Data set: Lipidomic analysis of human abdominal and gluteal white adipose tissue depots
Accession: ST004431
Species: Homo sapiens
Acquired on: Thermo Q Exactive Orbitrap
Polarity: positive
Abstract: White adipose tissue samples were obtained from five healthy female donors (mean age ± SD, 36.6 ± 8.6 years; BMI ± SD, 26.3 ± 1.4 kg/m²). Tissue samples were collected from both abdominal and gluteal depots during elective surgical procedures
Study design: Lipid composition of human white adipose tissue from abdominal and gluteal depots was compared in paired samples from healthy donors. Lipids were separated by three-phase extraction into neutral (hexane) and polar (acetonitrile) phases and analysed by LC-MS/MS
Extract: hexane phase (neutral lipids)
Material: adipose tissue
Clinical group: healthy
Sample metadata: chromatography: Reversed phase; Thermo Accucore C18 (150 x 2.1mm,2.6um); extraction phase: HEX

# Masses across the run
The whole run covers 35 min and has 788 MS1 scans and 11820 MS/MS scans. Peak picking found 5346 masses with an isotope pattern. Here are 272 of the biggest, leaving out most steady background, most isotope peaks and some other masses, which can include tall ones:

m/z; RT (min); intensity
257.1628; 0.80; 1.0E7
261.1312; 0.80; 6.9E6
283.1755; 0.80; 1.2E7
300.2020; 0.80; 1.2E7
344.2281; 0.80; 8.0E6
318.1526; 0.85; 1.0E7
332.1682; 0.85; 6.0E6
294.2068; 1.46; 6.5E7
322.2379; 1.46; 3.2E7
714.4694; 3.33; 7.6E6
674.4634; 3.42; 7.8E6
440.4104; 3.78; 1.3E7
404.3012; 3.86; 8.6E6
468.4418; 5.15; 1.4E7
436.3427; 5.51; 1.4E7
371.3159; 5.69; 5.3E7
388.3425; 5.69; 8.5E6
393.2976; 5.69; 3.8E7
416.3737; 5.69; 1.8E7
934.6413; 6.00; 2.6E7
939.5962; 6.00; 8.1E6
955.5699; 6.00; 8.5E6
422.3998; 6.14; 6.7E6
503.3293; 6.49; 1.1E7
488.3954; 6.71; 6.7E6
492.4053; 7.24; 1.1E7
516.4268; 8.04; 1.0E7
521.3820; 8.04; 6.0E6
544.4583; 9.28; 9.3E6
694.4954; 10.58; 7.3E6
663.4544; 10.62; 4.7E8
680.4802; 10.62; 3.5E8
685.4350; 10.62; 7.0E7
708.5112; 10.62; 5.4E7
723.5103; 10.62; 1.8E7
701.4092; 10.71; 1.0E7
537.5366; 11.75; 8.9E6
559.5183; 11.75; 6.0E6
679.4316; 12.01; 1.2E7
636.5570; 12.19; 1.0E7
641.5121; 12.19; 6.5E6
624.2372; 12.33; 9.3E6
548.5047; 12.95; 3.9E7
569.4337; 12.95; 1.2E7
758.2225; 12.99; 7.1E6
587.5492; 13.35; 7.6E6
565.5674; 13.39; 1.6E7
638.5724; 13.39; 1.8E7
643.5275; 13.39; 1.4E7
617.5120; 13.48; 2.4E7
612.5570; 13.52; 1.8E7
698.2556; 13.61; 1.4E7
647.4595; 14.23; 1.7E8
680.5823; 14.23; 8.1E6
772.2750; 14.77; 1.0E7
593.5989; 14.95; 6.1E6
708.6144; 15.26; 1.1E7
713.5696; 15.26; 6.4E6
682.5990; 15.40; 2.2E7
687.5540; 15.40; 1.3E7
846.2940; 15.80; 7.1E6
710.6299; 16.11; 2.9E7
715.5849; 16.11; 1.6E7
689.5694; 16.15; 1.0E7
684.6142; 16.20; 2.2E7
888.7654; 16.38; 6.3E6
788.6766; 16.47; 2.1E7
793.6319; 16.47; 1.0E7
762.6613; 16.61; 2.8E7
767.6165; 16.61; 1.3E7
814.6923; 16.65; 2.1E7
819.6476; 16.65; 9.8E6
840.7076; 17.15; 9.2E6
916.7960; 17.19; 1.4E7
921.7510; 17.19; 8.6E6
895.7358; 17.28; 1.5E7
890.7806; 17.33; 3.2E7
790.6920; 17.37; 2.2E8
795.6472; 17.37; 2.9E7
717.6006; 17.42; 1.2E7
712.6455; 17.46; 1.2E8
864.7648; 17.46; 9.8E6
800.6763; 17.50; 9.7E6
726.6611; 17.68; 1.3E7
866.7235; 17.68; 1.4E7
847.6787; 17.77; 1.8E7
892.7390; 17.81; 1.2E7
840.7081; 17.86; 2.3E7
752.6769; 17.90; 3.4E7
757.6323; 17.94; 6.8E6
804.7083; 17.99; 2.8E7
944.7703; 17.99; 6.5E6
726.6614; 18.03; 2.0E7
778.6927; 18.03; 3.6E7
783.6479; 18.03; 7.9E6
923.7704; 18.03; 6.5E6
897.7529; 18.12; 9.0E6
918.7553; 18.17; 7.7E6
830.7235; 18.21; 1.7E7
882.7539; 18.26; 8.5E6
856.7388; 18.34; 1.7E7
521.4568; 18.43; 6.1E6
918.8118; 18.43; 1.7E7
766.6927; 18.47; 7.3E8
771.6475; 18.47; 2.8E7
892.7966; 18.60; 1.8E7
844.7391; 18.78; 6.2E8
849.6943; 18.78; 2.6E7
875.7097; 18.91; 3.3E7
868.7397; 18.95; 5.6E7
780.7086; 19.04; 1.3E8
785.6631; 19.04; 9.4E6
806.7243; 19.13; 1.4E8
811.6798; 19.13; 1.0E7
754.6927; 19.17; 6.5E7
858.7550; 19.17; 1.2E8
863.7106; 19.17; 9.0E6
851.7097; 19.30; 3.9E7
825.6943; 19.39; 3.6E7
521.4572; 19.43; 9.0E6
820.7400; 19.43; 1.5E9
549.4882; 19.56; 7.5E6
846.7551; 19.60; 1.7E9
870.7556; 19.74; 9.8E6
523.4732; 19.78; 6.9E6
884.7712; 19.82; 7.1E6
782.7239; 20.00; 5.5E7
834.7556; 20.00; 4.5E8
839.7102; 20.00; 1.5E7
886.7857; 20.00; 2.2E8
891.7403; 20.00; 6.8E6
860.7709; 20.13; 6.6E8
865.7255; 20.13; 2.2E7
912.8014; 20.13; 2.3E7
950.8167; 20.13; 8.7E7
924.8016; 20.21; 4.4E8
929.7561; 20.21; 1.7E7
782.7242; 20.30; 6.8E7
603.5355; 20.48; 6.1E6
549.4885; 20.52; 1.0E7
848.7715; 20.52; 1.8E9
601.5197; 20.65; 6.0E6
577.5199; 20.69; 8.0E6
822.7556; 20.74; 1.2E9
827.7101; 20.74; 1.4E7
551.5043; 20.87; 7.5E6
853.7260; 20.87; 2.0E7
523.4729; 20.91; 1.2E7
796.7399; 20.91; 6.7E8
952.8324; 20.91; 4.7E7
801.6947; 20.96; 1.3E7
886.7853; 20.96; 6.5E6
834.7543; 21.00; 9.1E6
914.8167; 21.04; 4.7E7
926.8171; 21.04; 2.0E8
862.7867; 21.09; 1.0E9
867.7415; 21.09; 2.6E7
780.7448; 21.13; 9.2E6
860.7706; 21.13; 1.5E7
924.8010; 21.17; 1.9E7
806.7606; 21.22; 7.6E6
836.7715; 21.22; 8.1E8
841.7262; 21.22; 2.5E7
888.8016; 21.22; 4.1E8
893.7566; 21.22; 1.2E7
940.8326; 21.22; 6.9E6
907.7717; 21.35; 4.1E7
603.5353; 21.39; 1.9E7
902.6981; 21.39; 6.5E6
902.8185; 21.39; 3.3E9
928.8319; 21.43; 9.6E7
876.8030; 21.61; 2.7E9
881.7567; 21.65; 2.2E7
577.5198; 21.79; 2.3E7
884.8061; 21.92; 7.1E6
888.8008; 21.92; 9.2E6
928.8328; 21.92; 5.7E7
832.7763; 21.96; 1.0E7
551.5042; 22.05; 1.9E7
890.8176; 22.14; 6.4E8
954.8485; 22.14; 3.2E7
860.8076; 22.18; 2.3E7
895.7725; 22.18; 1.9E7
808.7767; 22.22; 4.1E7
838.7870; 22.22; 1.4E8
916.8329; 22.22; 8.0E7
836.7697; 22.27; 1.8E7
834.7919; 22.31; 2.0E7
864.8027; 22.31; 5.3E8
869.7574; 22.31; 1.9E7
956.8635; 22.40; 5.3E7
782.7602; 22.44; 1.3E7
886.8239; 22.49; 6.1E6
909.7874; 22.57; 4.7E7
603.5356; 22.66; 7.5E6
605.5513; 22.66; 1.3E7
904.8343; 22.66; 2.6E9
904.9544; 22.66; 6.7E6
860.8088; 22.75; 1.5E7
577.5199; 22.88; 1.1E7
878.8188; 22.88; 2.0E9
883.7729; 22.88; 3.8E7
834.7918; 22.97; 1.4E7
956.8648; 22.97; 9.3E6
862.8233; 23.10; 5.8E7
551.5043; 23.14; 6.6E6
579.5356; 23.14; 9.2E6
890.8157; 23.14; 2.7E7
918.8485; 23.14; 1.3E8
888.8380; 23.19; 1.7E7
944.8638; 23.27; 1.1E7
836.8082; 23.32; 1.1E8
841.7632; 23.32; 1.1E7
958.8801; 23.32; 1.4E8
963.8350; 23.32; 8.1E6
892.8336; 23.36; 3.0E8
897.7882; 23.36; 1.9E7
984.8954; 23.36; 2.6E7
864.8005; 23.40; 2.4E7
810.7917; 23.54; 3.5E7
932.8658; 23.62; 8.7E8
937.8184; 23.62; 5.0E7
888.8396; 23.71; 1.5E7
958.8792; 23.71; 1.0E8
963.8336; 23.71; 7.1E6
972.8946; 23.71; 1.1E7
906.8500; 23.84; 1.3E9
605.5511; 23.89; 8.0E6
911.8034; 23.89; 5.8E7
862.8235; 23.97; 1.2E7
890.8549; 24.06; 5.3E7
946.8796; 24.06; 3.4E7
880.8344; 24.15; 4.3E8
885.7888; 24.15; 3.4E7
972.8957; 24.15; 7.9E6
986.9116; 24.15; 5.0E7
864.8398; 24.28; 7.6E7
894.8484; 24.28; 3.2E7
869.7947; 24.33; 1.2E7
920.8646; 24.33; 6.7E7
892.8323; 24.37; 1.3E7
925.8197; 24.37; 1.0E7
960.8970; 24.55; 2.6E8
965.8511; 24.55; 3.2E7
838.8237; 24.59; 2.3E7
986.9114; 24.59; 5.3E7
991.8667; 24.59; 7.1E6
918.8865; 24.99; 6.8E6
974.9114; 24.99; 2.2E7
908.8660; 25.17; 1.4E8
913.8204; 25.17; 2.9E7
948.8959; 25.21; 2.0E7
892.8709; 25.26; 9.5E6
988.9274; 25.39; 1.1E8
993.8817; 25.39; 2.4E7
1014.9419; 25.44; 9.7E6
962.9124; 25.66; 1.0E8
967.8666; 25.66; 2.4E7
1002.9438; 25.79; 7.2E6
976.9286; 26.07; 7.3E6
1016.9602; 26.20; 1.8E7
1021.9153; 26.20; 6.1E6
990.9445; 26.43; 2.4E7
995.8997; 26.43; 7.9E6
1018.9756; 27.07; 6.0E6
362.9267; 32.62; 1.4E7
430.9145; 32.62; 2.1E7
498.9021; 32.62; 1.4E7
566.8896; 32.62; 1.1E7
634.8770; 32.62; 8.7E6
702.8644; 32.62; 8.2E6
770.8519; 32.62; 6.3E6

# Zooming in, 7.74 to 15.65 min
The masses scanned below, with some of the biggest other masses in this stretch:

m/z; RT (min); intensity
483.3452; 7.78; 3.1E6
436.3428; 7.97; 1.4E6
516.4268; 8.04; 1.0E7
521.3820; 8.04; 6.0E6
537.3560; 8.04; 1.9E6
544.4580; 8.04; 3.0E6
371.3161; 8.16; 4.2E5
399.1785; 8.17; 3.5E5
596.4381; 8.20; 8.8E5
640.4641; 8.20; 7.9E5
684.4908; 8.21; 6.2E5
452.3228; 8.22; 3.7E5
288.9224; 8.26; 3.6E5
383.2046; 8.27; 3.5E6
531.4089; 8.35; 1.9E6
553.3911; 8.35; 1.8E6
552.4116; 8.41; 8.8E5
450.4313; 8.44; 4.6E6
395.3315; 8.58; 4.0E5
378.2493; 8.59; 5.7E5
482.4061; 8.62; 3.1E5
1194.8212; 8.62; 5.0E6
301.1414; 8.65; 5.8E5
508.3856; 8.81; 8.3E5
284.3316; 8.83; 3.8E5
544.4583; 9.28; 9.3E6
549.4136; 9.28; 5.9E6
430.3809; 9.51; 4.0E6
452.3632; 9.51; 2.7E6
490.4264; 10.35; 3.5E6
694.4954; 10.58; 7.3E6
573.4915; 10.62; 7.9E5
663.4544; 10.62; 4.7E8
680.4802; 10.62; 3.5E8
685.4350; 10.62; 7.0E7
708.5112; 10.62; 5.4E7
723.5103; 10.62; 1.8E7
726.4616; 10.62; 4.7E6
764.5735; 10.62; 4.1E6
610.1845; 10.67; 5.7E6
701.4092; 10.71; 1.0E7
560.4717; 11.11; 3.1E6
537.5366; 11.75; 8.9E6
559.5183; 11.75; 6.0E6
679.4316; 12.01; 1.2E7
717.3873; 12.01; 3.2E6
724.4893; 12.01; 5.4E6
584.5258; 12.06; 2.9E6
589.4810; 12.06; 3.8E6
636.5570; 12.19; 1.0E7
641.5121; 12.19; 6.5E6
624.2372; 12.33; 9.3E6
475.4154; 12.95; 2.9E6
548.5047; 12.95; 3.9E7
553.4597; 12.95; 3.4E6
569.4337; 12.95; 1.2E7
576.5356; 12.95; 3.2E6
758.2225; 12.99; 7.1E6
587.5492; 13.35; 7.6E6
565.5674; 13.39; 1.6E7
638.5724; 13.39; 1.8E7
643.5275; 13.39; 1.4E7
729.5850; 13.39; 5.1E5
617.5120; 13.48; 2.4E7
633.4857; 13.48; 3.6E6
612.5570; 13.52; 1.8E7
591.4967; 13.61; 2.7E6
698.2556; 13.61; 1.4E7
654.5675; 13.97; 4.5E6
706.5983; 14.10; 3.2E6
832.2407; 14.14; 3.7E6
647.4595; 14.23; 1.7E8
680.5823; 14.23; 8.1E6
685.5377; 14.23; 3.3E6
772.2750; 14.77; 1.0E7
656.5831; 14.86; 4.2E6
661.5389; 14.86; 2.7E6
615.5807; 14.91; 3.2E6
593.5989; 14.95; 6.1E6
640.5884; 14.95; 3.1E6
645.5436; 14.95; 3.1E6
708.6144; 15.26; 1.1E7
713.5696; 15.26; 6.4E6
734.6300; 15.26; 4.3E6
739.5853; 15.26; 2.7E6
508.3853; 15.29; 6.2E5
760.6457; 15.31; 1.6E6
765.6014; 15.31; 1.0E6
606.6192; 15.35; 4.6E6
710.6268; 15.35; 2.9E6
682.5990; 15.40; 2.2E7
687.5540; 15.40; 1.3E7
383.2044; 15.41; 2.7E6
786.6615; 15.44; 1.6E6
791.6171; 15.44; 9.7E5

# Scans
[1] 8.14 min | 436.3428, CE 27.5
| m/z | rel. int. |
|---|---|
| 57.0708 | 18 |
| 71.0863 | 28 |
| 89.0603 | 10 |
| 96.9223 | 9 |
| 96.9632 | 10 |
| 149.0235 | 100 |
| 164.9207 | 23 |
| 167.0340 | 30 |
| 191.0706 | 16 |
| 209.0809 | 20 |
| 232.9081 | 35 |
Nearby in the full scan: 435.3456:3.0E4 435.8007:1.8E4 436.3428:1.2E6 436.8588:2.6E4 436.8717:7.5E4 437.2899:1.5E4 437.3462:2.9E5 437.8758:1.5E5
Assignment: [M+NH4]+ of C26H42O4; a weak lead is Diisononyl phthalate, CC(C)CCCCCCOC(=O)c1ccccc1C(=O)OCCCCCCC(C)C or something close to it. (p = 0.68).
Structure candidates for C26H42O4 [M+NH4]+, most likely first:
- Diisononyl phthalate, CC(C)CCCCCCOC(=O)c1ccccc1C(=O)OCCCCCCC(C)C (0.27)
- 3-O-pentadecyl 1-O-propyl benzene-1,3-dicarboxylate, CCCCCCCCCCCCCCCOC(=O)c1cccc(C(=O)OCCC)c1 (0.03)
- Dinonyl phthalate, CCCCCCCCCOC(=O)c1ccccc1C(=O)OCCCCCCCCC (0.03)
- Octyl decyl phthalate, CCCCCCCCCCOC(=O)c1ccccc1C(=O)OCCCCCCCC (0.03)
- other (0.64)

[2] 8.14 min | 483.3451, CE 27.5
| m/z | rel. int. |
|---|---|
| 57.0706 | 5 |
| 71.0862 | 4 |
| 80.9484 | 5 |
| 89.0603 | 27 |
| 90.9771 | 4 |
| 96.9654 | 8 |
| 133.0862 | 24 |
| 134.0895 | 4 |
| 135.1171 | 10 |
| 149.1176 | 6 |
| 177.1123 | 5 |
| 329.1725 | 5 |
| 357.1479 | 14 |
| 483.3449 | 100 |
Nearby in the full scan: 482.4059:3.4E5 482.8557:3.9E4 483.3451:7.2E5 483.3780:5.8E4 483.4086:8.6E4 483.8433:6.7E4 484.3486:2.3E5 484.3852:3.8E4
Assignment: Likely formula C29H48O4 ([M+Na]+, ion C29H48NaO4+). (p = 0.86).
Structure candidates for C29H48O4 [M+Na]+, most likely first:
- 1-O-decyl 2-O-undecyl benzene-1,2-dicarboxylate, CCCCCCCCCCCOC(=O)c1ccccc1C(=O)OCCCCCCCCCC (0.18)
- CC(C)CCCCCCCCOC(=O)c1ccccc1C(=O)OCCCCCCCC(C)C (0.06)
- other (0.76)

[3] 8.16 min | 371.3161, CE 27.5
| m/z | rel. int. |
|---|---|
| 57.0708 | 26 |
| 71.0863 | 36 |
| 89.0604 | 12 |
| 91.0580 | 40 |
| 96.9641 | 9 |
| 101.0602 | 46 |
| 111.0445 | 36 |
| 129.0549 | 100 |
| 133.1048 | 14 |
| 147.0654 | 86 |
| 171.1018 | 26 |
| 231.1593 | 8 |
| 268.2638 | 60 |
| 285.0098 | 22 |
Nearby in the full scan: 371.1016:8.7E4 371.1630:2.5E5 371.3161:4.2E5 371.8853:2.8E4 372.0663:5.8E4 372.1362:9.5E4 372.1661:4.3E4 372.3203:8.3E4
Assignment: Assigned product ions: 147.0654 C6H11O4+, 129.0549 C6H9O3+, 111.0445 C6H7O2+, 101.0602 C5H9O2+, 71.0863 C5H11+, 57.0708 C4H9+. Tentatively Di(2-ethylhexyl) adipate, CCCCC(CC)COC(=O)CCCCC(=O)OCC(CC)CCCC (C22H42O4, [M+H]+). (p = 0.67) Likely class: Fatty Acyls. The spectrum may be mixed.
Structure candidates for C22H42O4 [M+H]+, most likely first:
- Di(2-ethylhexyl) adipate, CCCCC(CC)COC(=O)CCCCC(=O)OCC(CC)CCCC (0.67)
- Dioctyl adipate, CCCCCCCCOC(=O)CCCCC(=O)OCCCCCCCC (0.08)
- other (0.25)

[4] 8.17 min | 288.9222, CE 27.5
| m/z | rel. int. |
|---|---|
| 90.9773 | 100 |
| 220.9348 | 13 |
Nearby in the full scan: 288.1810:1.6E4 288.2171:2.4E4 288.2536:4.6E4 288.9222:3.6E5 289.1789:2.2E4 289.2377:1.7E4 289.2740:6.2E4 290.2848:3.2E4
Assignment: Likely inorganic or metal-containing ion. (p = 0.80)

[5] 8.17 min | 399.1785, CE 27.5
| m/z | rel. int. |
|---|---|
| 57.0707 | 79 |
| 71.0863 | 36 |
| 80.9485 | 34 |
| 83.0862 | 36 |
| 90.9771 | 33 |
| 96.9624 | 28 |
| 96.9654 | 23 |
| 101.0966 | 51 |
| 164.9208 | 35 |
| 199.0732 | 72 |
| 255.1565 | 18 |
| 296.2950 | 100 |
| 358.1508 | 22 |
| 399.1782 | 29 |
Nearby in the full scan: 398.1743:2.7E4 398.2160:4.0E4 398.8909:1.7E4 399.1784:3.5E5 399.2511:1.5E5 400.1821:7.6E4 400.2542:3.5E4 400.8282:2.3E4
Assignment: The ion is C18H32KO7+. (p = 0.97) Likely class: Carboxylic acids and derivatives. Another ion of the same compound would help confirm this.

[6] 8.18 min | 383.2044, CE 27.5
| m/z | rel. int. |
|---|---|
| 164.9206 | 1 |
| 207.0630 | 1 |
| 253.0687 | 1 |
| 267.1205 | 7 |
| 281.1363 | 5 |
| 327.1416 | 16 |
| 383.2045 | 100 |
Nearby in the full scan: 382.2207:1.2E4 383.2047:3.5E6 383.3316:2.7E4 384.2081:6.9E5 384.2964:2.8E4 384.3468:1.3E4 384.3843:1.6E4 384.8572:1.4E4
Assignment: The ion is C18H32NaO7+.

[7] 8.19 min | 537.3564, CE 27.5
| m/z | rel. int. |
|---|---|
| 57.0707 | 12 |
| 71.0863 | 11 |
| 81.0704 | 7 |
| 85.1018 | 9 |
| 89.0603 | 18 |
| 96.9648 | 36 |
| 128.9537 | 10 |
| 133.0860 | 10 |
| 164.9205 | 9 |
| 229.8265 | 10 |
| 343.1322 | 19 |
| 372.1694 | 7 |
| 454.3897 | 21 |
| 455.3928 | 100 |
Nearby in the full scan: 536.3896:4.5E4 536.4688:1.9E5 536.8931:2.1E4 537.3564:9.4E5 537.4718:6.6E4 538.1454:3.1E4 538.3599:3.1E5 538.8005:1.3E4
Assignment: The ion is C29H54KO6+. Another ion of the same compound would help confirm this. Much of the strong signal is not assigned to this ion.

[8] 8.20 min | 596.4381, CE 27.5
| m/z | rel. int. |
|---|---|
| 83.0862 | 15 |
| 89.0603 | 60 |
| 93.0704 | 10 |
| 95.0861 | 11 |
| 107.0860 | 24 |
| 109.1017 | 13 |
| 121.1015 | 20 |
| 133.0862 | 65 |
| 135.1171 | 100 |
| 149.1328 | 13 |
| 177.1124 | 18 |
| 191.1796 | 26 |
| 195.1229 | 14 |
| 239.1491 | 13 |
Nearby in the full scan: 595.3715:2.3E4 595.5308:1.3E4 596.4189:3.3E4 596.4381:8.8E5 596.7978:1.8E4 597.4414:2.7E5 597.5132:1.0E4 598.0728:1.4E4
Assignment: Fragments: 133.0862 C6H13O3+, 89.0603 C4H9O2+. Best ion formula, uncertain: C30H62NO10+. (p = 0.52)

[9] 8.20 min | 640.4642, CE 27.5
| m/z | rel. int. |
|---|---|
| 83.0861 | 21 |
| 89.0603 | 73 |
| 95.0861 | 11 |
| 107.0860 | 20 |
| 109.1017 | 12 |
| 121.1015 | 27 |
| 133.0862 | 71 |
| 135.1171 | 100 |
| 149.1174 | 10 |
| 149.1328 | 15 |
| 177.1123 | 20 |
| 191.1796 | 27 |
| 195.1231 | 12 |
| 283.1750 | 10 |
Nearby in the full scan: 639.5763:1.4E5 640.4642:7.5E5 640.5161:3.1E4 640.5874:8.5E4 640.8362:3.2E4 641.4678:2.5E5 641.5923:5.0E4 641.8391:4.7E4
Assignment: Best ion formula, uncertain: C32H66NO11+. The call may need more than this one scan. (p = 0.79)

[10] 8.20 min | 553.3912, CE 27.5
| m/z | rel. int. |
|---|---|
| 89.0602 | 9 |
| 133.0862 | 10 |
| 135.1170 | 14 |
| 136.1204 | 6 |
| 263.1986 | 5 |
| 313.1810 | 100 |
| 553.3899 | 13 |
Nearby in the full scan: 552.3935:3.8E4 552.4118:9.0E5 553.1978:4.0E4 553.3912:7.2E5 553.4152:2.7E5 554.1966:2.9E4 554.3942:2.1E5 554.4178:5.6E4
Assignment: The ion is C30H58NaO5S+. Another ion of the same compound would help confirm this.

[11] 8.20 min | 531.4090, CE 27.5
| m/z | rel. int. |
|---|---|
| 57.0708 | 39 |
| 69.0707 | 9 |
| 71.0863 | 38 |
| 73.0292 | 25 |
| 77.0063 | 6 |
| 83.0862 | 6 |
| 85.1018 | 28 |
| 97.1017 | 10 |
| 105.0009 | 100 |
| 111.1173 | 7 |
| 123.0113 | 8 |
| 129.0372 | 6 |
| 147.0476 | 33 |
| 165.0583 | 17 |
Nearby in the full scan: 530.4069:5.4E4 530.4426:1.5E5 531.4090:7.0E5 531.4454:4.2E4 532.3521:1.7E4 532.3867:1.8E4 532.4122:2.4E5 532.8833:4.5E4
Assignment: Assigned ions: 105.0009 C3H5O2S+, 71.0863 C5H11+, 57.0708 C4H9+. [M+H]+ of C30H58O5S; probably CCCCCCCCCCCCOC(=O)CCSCCC(=O)OCCCCCCC(O)CCCCC or a near isomer. (p = 0.84)

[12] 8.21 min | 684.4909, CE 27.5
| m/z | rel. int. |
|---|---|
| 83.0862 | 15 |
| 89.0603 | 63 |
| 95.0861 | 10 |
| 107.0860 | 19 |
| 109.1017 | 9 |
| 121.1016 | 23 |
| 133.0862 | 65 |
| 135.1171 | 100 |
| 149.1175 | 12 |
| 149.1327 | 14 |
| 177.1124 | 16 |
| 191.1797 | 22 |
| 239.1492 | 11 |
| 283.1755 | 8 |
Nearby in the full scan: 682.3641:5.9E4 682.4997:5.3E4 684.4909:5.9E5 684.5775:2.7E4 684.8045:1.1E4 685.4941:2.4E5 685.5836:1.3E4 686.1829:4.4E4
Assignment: Likely formula C34H66O12 ([M+NH4]+, ion C34H70NO12+). (p = 0.70).
Structure candidates for C34H66O12 [M+NH4]+, most likely first:
- CC(C)CC(C)(C#CC(C)(CC(C)C)OCCOCCOCCOCCOCCO)OCCOCCOCCOCCOCCO (0.35)
- other (0.65)

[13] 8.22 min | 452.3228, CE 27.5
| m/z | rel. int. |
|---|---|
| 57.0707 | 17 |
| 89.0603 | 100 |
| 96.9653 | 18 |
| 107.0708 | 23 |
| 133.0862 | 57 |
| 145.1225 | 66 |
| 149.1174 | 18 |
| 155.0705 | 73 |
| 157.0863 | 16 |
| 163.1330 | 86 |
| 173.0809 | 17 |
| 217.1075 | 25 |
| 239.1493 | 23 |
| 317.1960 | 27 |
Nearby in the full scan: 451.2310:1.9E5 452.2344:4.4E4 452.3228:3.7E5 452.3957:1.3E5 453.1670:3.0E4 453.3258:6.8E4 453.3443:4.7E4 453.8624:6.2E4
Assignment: Likely Bis[2-(2-butoxyethoxy)ethyl] hexandioate, CCCCOCCOCCOC(=O)CCCCC(=O)OCCOCCOCCCC (C22H42O8, [M+NH4]+). (p = 0.71).
Structure candidates for C22H42O8 [M+NH4]+, most likely first:
- Bis[2-(2-butoxyethoxy)ethyl] hexandioate, CCCCOCCOCCOC(=O)CCCCC(=O)OCCOCCOCCCC (0.71)
- other (0.29)

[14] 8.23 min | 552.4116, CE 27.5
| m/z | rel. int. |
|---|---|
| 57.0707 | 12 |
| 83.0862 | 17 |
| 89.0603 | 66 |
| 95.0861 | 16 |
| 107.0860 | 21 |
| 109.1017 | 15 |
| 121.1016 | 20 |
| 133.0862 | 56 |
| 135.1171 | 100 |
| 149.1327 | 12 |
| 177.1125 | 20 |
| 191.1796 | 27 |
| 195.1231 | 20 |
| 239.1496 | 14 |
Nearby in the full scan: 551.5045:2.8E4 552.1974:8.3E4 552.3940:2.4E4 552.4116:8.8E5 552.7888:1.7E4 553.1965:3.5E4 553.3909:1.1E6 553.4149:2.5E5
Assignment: Best ion formula, uncertain: C28H58NO9+. (p = 0.64)

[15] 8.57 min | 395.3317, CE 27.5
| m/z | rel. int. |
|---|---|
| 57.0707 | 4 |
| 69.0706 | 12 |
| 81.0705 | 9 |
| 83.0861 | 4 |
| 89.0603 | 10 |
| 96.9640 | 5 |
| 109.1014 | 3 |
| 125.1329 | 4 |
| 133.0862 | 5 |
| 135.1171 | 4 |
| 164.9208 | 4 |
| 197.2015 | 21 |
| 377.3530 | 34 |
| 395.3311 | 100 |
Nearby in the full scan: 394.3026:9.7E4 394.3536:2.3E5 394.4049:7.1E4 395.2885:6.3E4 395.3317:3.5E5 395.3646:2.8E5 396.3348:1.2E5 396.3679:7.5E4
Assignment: Best ion formula, uncertain: C28H43O+. The call may need more than this one scan. The spectrum may be mixed.

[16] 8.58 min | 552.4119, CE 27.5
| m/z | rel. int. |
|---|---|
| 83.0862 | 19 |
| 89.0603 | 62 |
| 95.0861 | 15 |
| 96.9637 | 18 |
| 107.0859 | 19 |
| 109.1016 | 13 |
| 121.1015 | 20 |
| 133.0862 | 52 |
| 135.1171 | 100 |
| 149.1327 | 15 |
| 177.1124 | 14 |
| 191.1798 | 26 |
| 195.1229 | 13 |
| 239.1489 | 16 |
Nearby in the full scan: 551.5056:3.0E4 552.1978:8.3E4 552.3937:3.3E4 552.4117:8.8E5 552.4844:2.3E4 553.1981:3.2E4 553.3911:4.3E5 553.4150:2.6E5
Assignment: Assigned product ions: 191.1798 C14H23+, 133.0862 C6H13O3+, 107.0859 C8H11+, 95.0861 C7H11+, 89.0603 C4H9O2+, 83.0862 C6H11+. Best ion formula, uncertain: C28H58NO9+. (p = 0.64)

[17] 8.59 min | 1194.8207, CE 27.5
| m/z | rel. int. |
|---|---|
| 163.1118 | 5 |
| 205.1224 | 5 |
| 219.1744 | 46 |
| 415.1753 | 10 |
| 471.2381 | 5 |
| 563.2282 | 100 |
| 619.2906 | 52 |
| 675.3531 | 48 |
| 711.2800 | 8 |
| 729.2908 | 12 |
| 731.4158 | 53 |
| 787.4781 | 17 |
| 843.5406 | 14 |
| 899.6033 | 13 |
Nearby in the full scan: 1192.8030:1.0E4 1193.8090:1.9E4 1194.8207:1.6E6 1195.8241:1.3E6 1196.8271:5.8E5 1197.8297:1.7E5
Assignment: Best ion formula, uncertain: C73H112NO12+.

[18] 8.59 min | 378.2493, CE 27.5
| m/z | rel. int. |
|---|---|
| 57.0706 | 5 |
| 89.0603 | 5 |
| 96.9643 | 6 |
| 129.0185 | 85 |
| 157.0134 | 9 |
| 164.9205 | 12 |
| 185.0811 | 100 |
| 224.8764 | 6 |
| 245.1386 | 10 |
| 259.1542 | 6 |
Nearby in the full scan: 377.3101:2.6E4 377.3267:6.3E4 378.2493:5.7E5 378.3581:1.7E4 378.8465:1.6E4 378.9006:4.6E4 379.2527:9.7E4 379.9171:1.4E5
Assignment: Peaks explained: 245.1386 C12H21O5+, 185.0811 C9H13O4+, 157.0134 C6H5O5+, 129.0185 C5H5O4+. Likely Tributyl citrate, CCCCOC(=O)CC(O)(CC(=O)OCCCC)C(=O)OCCCC (C18H32O7, [M+NH4]+). (p = 0.72).
Structure candidates for C18H32O7 [M+NH4]+, most likely first:
- Tributyl citrate, CCCCOC(=O)CC(O)(CC(=O)OCCCC)C(=O)OCCCC (0.72)
- tris(2-methylpropyl) 2-hydroxypropane-1,2,3-tricarboxylate, CC(C)COC(=O)CC(O)(CC(=O)OCC(C)C)C(=O)OCC(C)C (0.05)
- dibutyl 2-(1-butylperoxyethenyl)-2-hydroxybutanedioate, C=C(OOCCCC)C(O)(CC(=O)OCCCC)C(=O)OCCCC (0.03)
- other (0.20)

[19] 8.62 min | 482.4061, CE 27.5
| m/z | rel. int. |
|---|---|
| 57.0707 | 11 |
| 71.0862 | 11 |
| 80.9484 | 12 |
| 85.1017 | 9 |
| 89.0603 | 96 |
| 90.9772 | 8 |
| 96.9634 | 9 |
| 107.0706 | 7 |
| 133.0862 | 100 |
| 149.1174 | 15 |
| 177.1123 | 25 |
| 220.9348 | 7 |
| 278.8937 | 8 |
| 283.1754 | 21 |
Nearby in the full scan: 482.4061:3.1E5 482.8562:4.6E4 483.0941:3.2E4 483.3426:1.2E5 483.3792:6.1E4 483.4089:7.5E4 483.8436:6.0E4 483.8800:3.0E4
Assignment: Likely formula C25H52O7 ([M+NH4]+, ion C25H56NO7+). (p = 0.87).
Structure candidates for C25H52O7 [M+NH4]+, most likely first:
- CCCCCCCCCCCCCOCCOCCOCCOCCOCCOCCO (0.15)
- CCCCCCCCCCCC(C)OCCOCCOCCOCCOCCOCCO (in silico) (0.08)
- other (0.77)

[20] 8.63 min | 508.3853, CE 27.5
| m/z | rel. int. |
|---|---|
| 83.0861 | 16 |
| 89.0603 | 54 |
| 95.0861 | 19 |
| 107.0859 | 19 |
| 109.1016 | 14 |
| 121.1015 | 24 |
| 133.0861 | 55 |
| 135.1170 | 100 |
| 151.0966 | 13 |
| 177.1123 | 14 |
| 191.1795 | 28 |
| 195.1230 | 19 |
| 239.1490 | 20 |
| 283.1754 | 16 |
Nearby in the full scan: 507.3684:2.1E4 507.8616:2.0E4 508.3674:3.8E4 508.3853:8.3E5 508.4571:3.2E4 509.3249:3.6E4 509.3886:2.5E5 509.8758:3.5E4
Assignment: Likely formula C26H50O8 ([M+NH4]+, ion C26H54NO8+). (p = 0.78)

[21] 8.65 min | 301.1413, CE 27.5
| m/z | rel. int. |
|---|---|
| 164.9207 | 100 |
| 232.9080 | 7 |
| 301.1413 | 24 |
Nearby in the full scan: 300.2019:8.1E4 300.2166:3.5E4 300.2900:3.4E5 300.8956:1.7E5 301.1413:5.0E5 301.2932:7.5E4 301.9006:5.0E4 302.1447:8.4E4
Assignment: The ion is C16H22NaO4+. Another ion of the same compound would help confirm this. Much of the strong signal is not assigned to this ion.

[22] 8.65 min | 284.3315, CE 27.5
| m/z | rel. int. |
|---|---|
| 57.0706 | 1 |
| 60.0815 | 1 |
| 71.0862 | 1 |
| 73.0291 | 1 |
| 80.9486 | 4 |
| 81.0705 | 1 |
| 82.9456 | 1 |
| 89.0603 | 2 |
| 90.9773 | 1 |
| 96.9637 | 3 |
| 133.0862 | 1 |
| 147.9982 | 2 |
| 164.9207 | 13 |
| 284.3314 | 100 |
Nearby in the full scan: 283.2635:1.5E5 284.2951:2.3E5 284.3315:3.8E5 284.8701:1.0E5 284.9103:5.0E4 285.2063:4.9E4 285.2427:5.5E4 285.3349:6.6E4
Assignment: Best ion formula, uncertain: C19H42N+. The call may need more than this one scan. The spectrum may be mixed.

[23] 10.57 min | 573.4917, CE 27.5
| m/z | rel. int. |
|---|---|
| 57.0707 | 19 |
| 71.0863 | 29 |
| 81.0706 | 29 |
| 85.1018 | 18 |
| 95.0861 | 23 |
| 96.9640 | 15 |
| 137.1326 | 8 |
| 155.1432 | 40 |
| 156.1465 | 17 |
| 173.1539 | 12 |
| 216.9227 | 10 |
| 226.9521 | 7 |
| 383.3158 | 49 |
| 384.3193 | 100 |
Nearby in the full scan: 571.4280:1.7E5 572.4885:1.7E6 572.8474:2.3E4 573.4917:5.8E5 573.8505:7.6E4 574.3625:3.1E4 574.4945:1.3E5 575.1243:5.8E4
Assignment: The ion is C33H66NO6+. What was isolated is the M+1 isotope of that ion.

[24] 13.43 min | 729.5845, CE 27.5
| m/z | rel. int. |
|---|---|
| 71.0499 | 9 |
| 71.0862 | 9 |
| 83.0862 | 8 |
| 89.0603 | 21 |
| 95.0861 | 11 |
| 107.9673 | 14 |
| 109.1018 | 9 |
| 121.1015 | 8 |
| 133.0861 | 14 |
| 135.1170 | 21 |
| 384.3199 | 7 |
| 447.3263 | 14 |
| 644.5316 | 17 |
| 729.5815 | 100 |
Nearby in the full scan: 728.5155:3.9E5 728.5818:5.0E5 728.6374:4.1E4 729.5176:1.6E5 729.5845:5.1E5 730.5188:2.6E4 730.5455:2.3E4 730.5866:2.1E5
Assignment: Small ions: 133.0861 C6H13O3+, 109.1018 C8H13+, 95.0861 C7H11+, 89.0603 C4H9O2+, 71.0499 C4H7O+. Often a marker: 133.0861 (polyethylene glycol unit), 89.0603 (polyethylene glycol unit); isomers are possible.

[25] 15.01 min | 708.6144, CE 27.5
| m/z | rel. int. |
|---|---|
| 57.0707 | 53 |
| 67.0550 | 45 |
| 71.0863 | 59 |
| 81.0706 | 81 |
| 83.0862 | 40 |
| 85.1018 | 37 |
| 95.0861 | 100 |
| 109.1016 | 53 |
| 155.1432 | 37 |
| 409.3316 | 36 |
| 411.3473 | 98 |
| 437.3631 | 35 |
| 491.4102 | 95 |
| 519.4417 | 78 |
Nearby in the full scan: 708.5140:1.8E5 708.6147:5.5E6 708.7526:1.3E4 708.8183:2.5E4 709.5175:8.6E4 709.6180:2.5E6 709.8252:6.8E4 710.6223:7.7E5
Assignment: Assigned ions: 519.4417 C33H59O4+, 491.4102 C31H55O4+, 411.3473 C25H47O4+, 95.0861 C7H11+, 81.0706 C6H9+, 71.0863 C5H11+. Lipid: TG 40:2 (C43H78O6, [M+NH4]+). Sum composition; the individual chains are not resolved.

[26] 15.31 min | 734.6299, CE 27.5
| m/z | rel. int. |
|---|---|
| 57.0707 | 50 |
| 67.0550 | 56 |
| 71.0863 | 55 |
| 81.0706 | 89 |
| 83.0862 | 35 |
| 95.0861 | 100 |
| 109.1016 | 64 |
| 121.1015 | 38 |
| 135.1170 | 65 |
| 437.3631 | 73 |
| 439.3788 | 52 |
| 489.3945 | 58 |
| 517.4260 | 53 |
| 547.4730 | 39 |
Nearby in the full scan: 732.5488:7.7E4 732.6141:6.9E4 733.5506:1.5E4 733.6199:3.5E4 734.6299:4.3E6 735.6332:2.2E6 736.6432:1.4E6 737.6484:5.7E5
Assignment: Assigned ions: 437.3631 C27H49O4+, 95.0861 C7H11+, 81.0706 C6H9+. Level 3: TG 42:3 | C45H80O6 | [M+NH4]+.

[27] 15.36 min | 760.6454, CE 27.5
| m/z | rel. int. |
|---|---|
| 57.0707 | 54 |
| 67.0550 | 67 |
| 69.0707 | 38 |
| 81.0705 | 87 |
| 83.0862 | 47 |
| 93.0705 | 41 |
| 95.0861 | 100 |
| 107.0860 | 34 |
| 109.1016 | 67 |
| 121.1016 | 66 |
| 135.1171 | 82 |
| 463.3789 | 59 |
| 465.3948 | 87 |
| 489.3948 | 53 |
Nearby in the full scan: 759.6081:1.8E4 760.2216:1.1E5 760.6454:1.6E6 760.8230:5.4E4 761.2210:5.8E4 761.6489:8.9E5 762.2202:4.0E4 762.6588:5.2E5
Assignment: Lipid: TG 44:4 (C47H82O6, [M+NH4]+).

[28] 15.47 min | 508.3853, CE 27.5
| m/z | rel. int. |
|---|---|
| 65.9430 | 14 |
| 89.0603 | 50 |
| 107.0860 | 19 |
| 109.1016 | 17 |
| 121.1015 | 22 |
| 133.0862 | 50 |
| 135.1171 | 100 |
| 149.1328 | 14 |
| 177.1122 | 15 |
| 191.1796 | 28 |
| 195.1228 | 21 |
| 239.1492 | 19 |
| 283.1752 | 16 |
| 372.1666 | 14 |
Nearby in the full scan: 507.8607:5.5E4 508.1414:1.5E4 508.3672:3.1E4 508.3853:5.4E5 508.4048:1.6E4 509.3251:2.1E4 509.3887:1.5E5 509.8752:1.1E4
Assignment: Likely formula C26H50O8 ([M+NH4]+, ion C26H54NO8+). (p = 0.77)

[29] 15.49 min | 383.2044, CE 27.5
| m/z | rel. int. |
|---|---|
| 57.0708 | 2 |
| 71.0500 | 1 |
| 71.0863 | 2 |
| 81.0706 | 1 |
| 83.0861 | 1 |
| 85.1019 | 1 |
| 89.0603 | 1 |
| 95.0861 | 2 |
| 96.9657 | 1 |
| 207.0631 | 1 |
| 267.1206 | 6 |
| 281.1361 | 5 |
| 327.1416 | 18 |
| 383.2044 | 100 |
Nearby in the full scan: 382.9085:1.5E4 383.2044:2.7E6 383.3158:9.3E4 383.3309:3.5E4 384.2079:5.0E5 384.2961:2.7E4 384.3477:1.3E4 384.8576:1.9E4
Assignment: Assigned ions: 267.1206 C12H20NaO5+, 95.0861 C7H11+, 71.0863 C5H11+, 57.0708 C4H9+. The ion is C18H32NaO7+.

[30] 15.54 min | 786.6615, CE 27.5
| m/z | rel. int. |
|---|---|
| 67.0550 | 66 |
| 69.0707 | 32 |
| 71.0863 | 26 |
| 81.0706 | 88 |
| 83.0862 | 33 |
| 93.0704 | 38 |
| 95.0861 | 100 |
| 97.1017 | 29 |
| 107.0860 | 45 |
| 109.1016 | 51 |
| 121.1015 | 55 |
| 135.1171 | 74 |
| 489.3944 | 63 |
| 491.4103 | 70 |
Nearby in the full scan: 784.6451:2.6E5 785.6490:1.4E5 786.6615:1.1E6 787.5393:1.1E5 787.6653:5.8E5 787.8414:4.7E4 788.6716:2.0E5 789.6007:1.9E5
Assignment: [M+NH4]+ of TG 46:5, C49H84O6 (rule-based lipid annotation).

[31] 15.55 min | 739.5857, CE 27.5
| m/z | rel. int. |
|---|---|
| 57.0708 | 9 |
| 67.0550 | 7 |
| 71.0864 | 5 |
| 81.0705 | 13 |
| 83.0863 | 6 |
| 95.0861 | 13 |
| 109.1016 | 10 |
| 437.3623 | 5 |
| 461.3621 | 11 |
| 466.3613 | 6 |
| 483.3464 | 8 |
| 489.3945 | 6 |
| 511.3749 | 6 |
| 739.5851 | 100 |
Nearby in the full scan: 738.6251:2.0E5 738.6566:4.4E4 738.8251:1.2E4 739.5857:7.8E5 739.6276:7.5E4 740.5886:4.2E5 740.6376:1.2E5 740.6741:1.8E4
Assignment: This mass peaks at the same time as that of scan 26, and together they fit one molecule, C45H80O6, as [M+NH4]+ there and [M+Na]+ here. The ion is then C45H80NaO6+.

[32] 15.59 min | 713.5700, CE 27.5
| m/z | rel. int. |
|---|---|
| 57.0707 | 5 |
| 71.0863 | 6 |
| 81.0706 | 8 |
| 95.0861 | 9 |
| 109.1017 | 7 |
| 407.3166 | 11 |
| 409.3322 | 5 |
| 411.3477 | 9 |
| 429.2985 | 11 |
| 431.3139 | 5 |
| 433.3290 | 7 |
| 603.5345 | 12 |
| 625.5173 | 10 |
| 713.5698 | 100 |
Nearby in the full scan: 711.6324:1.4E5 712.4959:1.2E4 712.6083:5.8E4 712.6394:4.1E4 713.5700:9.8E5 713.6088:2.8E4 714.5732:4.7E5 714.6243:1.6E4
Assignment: This mass peaks at the same time as that of scan 25, and the two masses fit one molecule, C43H78O6, as [M+NH4]+ there and [M+Na]+ here. The ion is then C43H78NaO6+.

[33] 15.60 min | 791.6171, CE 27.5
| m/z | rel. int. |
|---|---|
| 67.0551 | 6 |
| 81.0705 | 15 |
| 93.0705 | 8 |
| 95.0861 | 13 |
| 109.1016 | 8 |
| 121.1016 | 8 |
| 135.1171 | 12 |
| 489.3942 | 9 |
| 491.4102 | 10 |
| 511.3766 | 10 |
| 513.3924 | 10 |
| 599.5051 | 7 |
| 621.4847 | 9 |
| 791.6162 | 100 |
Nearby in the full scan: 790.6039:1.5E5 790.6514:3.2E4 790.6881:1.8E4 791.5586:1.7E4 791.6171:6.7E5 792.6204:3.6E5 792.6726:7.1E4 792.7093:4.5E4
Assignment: Elutes with scan 30, and the two masses fit one molecule, C49H84O6, as [M+NH4]+ there and [M+Na]+ here. The ion is then C49H84NaO6+.

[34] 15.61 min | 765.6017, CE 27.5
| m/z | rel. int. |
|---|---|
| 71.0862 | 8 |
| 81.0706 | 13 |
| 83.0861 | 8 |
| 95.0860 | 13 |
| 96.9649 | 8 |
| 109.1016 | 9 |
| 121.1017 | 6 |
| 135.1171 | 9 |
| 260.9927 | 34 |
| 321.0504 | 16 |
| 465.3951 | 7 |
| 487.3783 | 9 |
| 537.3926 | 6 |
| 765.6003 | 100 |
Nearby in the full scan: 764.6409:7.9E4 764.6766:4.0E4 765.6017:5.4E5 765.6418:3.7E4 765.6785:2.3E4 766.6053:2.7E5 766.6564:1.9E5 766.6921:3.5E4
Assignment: This mass peaks at the same time as that of scan 27, and together they fit one molecule, C47H82O6, as [M+NH4]+ there and [M+Na]+ here. That would make the ion C47H82NaO6+.

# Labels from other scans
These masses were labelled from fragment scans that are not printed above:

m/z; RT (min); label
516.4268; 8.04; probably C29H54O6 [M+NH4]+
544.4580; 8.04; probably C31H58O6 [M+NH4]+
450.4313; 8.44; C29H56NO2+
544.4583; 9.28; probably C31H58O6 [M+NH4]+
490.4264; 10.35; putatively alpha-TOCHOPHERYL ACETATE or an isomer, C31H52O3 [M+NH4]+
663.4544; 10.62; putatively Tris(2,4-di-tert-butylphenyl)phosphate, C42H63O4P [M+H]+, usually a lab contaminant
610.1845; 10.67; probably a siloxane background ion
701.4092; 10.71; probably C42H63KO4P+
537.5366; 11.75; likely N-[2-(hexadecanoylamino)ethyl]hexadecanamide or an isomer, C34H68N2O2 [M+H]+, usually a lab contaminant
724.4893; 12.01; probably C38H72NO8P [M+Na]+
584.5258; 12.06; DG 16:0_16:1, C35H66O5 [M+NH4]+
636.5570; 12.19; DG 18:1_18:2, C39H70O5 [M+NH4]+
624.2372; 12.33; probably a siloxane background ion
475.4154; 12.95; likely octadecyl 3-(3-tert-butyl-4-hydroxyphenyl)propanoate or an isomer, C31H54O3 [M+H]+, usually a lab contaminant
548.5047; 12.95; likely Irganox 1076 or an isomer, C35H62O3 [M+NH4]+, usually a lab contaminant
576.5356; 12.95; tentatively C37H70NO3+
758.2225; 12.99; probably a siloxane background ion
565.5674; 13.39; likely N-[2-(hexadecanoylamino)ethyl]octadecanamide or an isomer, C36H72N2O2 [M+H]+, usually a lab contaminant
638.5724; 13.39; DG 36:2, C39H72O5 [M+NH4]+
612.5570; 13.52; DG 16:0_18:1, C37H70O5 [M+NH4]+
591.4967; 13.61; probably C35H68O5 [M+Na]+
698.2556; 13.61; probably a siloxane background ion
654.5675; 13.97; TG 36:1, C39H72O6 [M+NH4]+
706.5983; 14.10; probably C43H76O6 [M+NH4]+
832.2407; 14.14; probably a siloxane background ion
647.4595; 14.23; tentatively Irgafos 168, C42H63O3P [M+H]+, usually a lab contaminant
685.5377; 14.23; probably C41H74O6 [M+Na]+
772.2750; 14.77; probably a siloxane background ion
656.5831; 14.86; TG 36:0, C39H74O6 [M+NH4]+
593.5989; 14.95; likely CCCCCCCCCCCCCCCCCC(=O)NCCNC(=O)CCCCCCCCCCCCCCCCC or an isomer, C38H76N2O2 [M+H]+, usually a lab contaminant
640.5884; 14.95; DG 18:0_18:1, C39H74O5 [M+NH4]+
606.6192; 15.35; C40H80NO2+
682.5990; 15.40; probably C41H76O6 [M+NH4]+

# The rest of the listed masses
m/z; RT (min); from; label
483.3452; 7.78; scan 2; probably C29H48O4 [M+Na]+
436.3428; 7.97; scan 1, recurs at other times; tentatively Diisononyl phthalate or an isomer, C26H42O4 [M+NH4]+, usually a lab contaminant (perhaps background, or a peak's tail)
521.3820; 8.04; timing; probably [M+Na]+ of the molecule that gives 516.4268 (C29H54O6)
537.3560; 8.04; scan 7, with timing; probably [M+K]+ of the molecule that gives 516.4268 (C29H54O6)
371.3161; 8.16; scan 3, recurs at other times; tentatively Di(2-ethylhexyl) adipate, C22H42O4 [M+H]+ (the spectrum may be mixed), usually a lab contaminant (perhaps background, or a peak's tail)
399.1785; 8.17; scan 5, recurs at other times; probably C18H32KO7+ (perhaps background, or a peak's tail)
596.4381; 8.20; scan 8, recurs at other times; tentatively C30H62NO10+ (perhaps background, or a peak's tail)
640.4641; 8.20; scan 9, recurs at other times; tentatively C32H66NO11+ (perhaps background, or a peak's tail)
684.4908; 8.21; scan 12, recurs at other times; probably C34H66O12 [M+NH4]+ (perhaps background, or a peak's tail)
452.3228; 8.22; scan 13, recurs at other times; likely Bis[2-(2-butoxyethoxy)ethyl] hexandioate, C22H42O8 [M+NH4]+, usually a lab contaminant (perhaps background, or a peak's tail)
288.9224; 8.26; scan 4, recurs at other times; probably an inorganic or metal-containing ion (perhaps background, or a peak's tail)
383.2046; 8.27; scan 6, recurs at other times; probably C18H32NaO7+ (perhaps background, or a peak's tail)
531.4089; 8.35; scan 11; likely CCCCCCCCCCCCOC(=O)CCSCCC(=O)OCCCCCCC(O)CCCCC or an isomer, C30H58O5S [M+H]+, usually a lab contaminant
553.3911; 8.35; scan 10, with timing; probably [M+Na]+ of the molecule that gives 531.4089 (likely CCCCCCCCCCCCOC(=O)CCSCCC(=O)OCCCCCCC(O)CCCCC or an isomer), usually a lab contaminant
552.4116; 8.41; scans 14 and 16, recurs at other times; tentatively C28H58NO9+ (perhaps background, or a peak's tail)
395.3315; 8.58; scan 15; tentatively C28H43O+ (the spectrum may be mixed)
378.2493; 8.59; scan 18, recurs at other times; likely Tributyl citrate, C18H32O7 [M+NH4]+, usually a lab contaminant (perhaps background, or a peak's tail)
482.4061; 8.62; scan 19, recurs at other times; probably C25H52O7 [M+NH4]+ (perhaps background, or a peak's tail)
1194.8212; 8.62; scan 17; tentatively C73H112NO12+
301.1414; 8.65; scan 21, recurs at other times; probably C16H22NaO4+ (the spectrum may be mixed) (perhaps background, or a peak's tail)
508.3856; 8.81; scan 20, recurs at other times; probably C26H50O8 [M+NH4]+ (perhaps background, or a peak's tail)
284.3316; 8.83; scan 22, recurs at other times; tentatively C19H42N+ (the spectrum may be mixed) (perhaps background, or a peak's tail)
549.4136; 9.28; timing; probably [M+Na]+ of the molecule that gives 544.4583 (C31H58O6)
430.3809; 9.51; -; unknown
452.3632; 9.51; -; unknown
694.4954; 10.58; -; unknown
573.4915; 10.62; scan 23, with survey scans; probably an isotope peak of 572.4886
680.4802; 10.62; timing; probably [M+NH4]+ of the molecule that gives 663.4544 (putatively Tris(2,4-di-tert-butylphenyl)phosphate), usually a lab contaminant
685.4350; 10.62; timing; probably [M+Na]+ of the molecule that gives 663.4544 (putatively Tris(2,4-di-tert-butylphenyl)phosphate), usually a lab contaminant
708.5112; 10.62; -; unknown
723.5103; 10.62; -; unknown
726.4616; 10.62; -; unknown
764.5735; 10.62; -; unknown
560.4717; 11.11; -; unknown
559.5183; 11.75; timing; probably [M+Na]+ of the molecule that gives 537.5366 (likely N-[2-(hexadecanoylamino)ethyl]hexadecanamide or an isomer), usually a lab contaminant
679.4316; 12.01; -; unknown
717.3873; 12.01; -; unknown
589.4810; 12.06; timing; probably [M+Na]+ of the molecule that gives 584.5258 (DG 16:0_16:1)
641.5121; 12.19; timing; probably [M+Na]+ of the molecule that gives 636.5570 (DG 18:1_18:2)
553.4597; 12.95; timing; probably [M+Na]+ of the molecule that gives 548.5047 (likely Irganox 1076 or an isomer), usually a lab contaminant
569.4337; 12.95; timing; probably [M+K]+ of the molecule that gives 548.5047 (likely Irganox 1076 or an isomer), usually a lab contaminant
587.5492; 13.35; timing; probably [M+Na]+ of the molecule that gives 565.5674 (likely N-[2-(hexadecanoylamino)ethyl]octadecanamide or an isomer), usually a lab contaminant
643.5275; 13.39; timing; probably [M+Na]+ of the molecule that gives 638.5724 (DG 36:2)
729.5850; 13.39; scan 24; unknown
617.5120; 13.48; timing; probably [M+Na]+ of the molecule that gives 612.5570 (DG 16:0_18:1)
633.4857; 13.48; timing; probably [M+K]+ of the molecule that gives 612.5570 (DG 16:0_18:1)
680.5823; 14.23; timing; probably [M+NH4]+ of the molecule that gives 685.5377 (C41H74O6)
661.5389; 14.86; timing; probably [M+Na]+ of the molecule that gives 656.5831 (TG 36:0)
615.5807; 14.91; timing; probably [M+Na]+ of the molecule that gives 593.5989 (C38H76N2O2), usually a lab contaminant
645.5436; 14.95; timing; probably [M+Na]+ of the molecule that gives 640.5884 (DG 18:0_18:1)
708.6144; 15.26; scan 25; TG 40:2, C43H78O6 [M+NH4]+
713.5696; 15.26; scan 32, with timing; probably [M+Na]+ of the molecule that gives 708.6144 (TG 40:2)
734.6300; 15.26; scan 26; TG 42:3, C45H80O6 [M+NH4]+
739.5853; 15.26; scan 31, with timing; probably [M+Na]+ of the molecule that gives 734.6300 (TG 42:3)
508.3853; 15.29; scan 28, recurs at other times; probably C26H50O8 [M+NH4]+ (perhaps background, or a peak's tail)
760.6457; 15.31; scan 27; TG 44:4, C47H82O6 [M+NH4]+
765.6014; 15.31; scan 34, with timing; probably [M+Na]+ of the molecule that gives 760.6457 (TG 44:4)
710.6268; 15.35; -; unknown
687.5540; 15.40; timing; probably [M+Na]+ of the molecule that gives 682.5990 (C41H76O6)
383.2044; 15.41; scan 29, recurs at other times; probably C18H32NaO7+ (perhaps background, or a peak's tail)
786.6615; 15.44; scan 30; TG 46:5, C49H84O6 [M+NH4]+
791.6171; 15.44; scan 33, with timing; probably [M+Na]+ of the molecule that gives 786.6615 (TG 46:5)

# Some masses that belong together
- At 8.04 min, 3 masses probably come from one molecule, C29H54O6: 516.4268 [M+NH4]+, 521.3820 [M+Na]+ and 537.3560 [M+K]+.
- At 8.35 min, 2 masses probably come from one molecule, likely CCCCCCCCCCCCOC(=O)CCSCCC(=O)OCCCCCCC(O)CCCCC or an isomer (C30H58O5S), usually a lab contaminant: 531.4089 [M+H]+ and 553.3911 [M+Na]+.
- At 9.28 min, 2 masses probably come from one molecule, C31H58O6: 544.4583 [M+NH4]+ and 549.4136 [M+Na]+.
- At 10.62 min, 3 masses probably come from one molecule, putatively Tris(2,4-di-tert-butylphenyl)phosphate (C42H63O4P), usually a lab contaminant: 663.4544 [M+H]+, 685.4350 [M+Na]+ and 680.4802 [M+NH4]+.
- At 11.75 min, 2 masses probably come from one molecule, likely N-[2-(hexadecanoylamino)ethyl]hexadecanamide or an isomer (C34H68N2O2), usually a lab contaminant: 537.5366 [M+H]+ and 559.5183 [M+Na]+.
- At 12.06 min, 2 masses probably come from one molecule, DG 16:0_16:1 (C35H66O5): 584.5258 [M+NH4]+ and 589.4810 [M+Na]+.
- At 12.19 min, 2 masses probably come from one molecule, DG 18:1_18:2 (C39H70O5): 636.5570 [M+NH4]+ and 641.5121 [M+Na]+.
- At 12.95 min, 3 masses probably come from one molecule, likely Irganox 1076 or an isomer (C35H62O3), usually a lab contaminant: 548.5047 [M+NH4]+, 553.4597 [M+Na]+ and 569.4337 [M+K]+.
- At 13.39 min, 2 masses probably come from one molecule, DG 36:2 (C39H72O5): 638.5724 [M+NH4]+ and 643.5275 [M+Na]+.
- At 13.39 min, 2 masses probably come from one molecule, likely N-[2-(hexadecanoylamino)ethyl]octadecanamide or an isomer (C36H72N2O2), usually a lab contaminant: 565.5674 [M+H]+ and 587.5492 [M+Na]+.
- At 13.52 min, 3 masses probably come from one molecule, DG 16:0_18:1 (C37H70O5): 612.5570 [M+NH4]+, 617.5120 [M+Na]+ and 633.4857 [M+K]+.
- At 14.23 min, 2 masses probably come from one molecule, C41H74O6: 685.5377 [M+Na]+ and 680.5823 [M+NH4]+.
- At 14.86 min, 2 masses probably come from one molecule, TG 36:0 (C39H74O6): 656.5831 [M+NH4]+ and 661.5389 [M+Na]+.
- At 14.95 min, 2 masses probably come from one molecule, likely CCCCCCCCCCCCCCCCCC(=O)NCCNC(=O)CCCCCCCCCCCCCCCCC or an isomer (C38H76N2O2), usually a lab contaminant: 593.5989 [M+H]+ and 615.5807 [M+Na]+.
- At 14.95 min, 2 masses probably come from one molecule, DG 18:0_18:1 (C39H74O5): 640.5884 [M+NH4]+ and 645.5436 [M+Na]+.
- At 15.26 min, 2 masses probably come from one molecule, TG 40:2 (C43H78O6): 708.6144 [M+NH4]+ and 713.5696 [M+Na]+.
- At 15.26 min, 2 masses probably come from one molecule, TG 42:3 (C45H80O6): 734.6300 [M+NH4]+ and 739.5853 [M+Na]+.
- At 15.31 min, 2 masses probably come from one molecule, TG 44:4 (C47H82O6): 760.6457 [M+NH4]+ and 765.6014 [M+Na]+.
- At 15.40 min, 2 masses probably come from one molecule, C41H76O6: 682.5990 [M+NH4]+ and 687.5540 [M+Na]+.
- At 15.44 min, 2 masses probably come from one molecule, TG 46:5 (C49H84O6): 786.6615 [M+NH4]+ and 791.6171 [M+Na]+.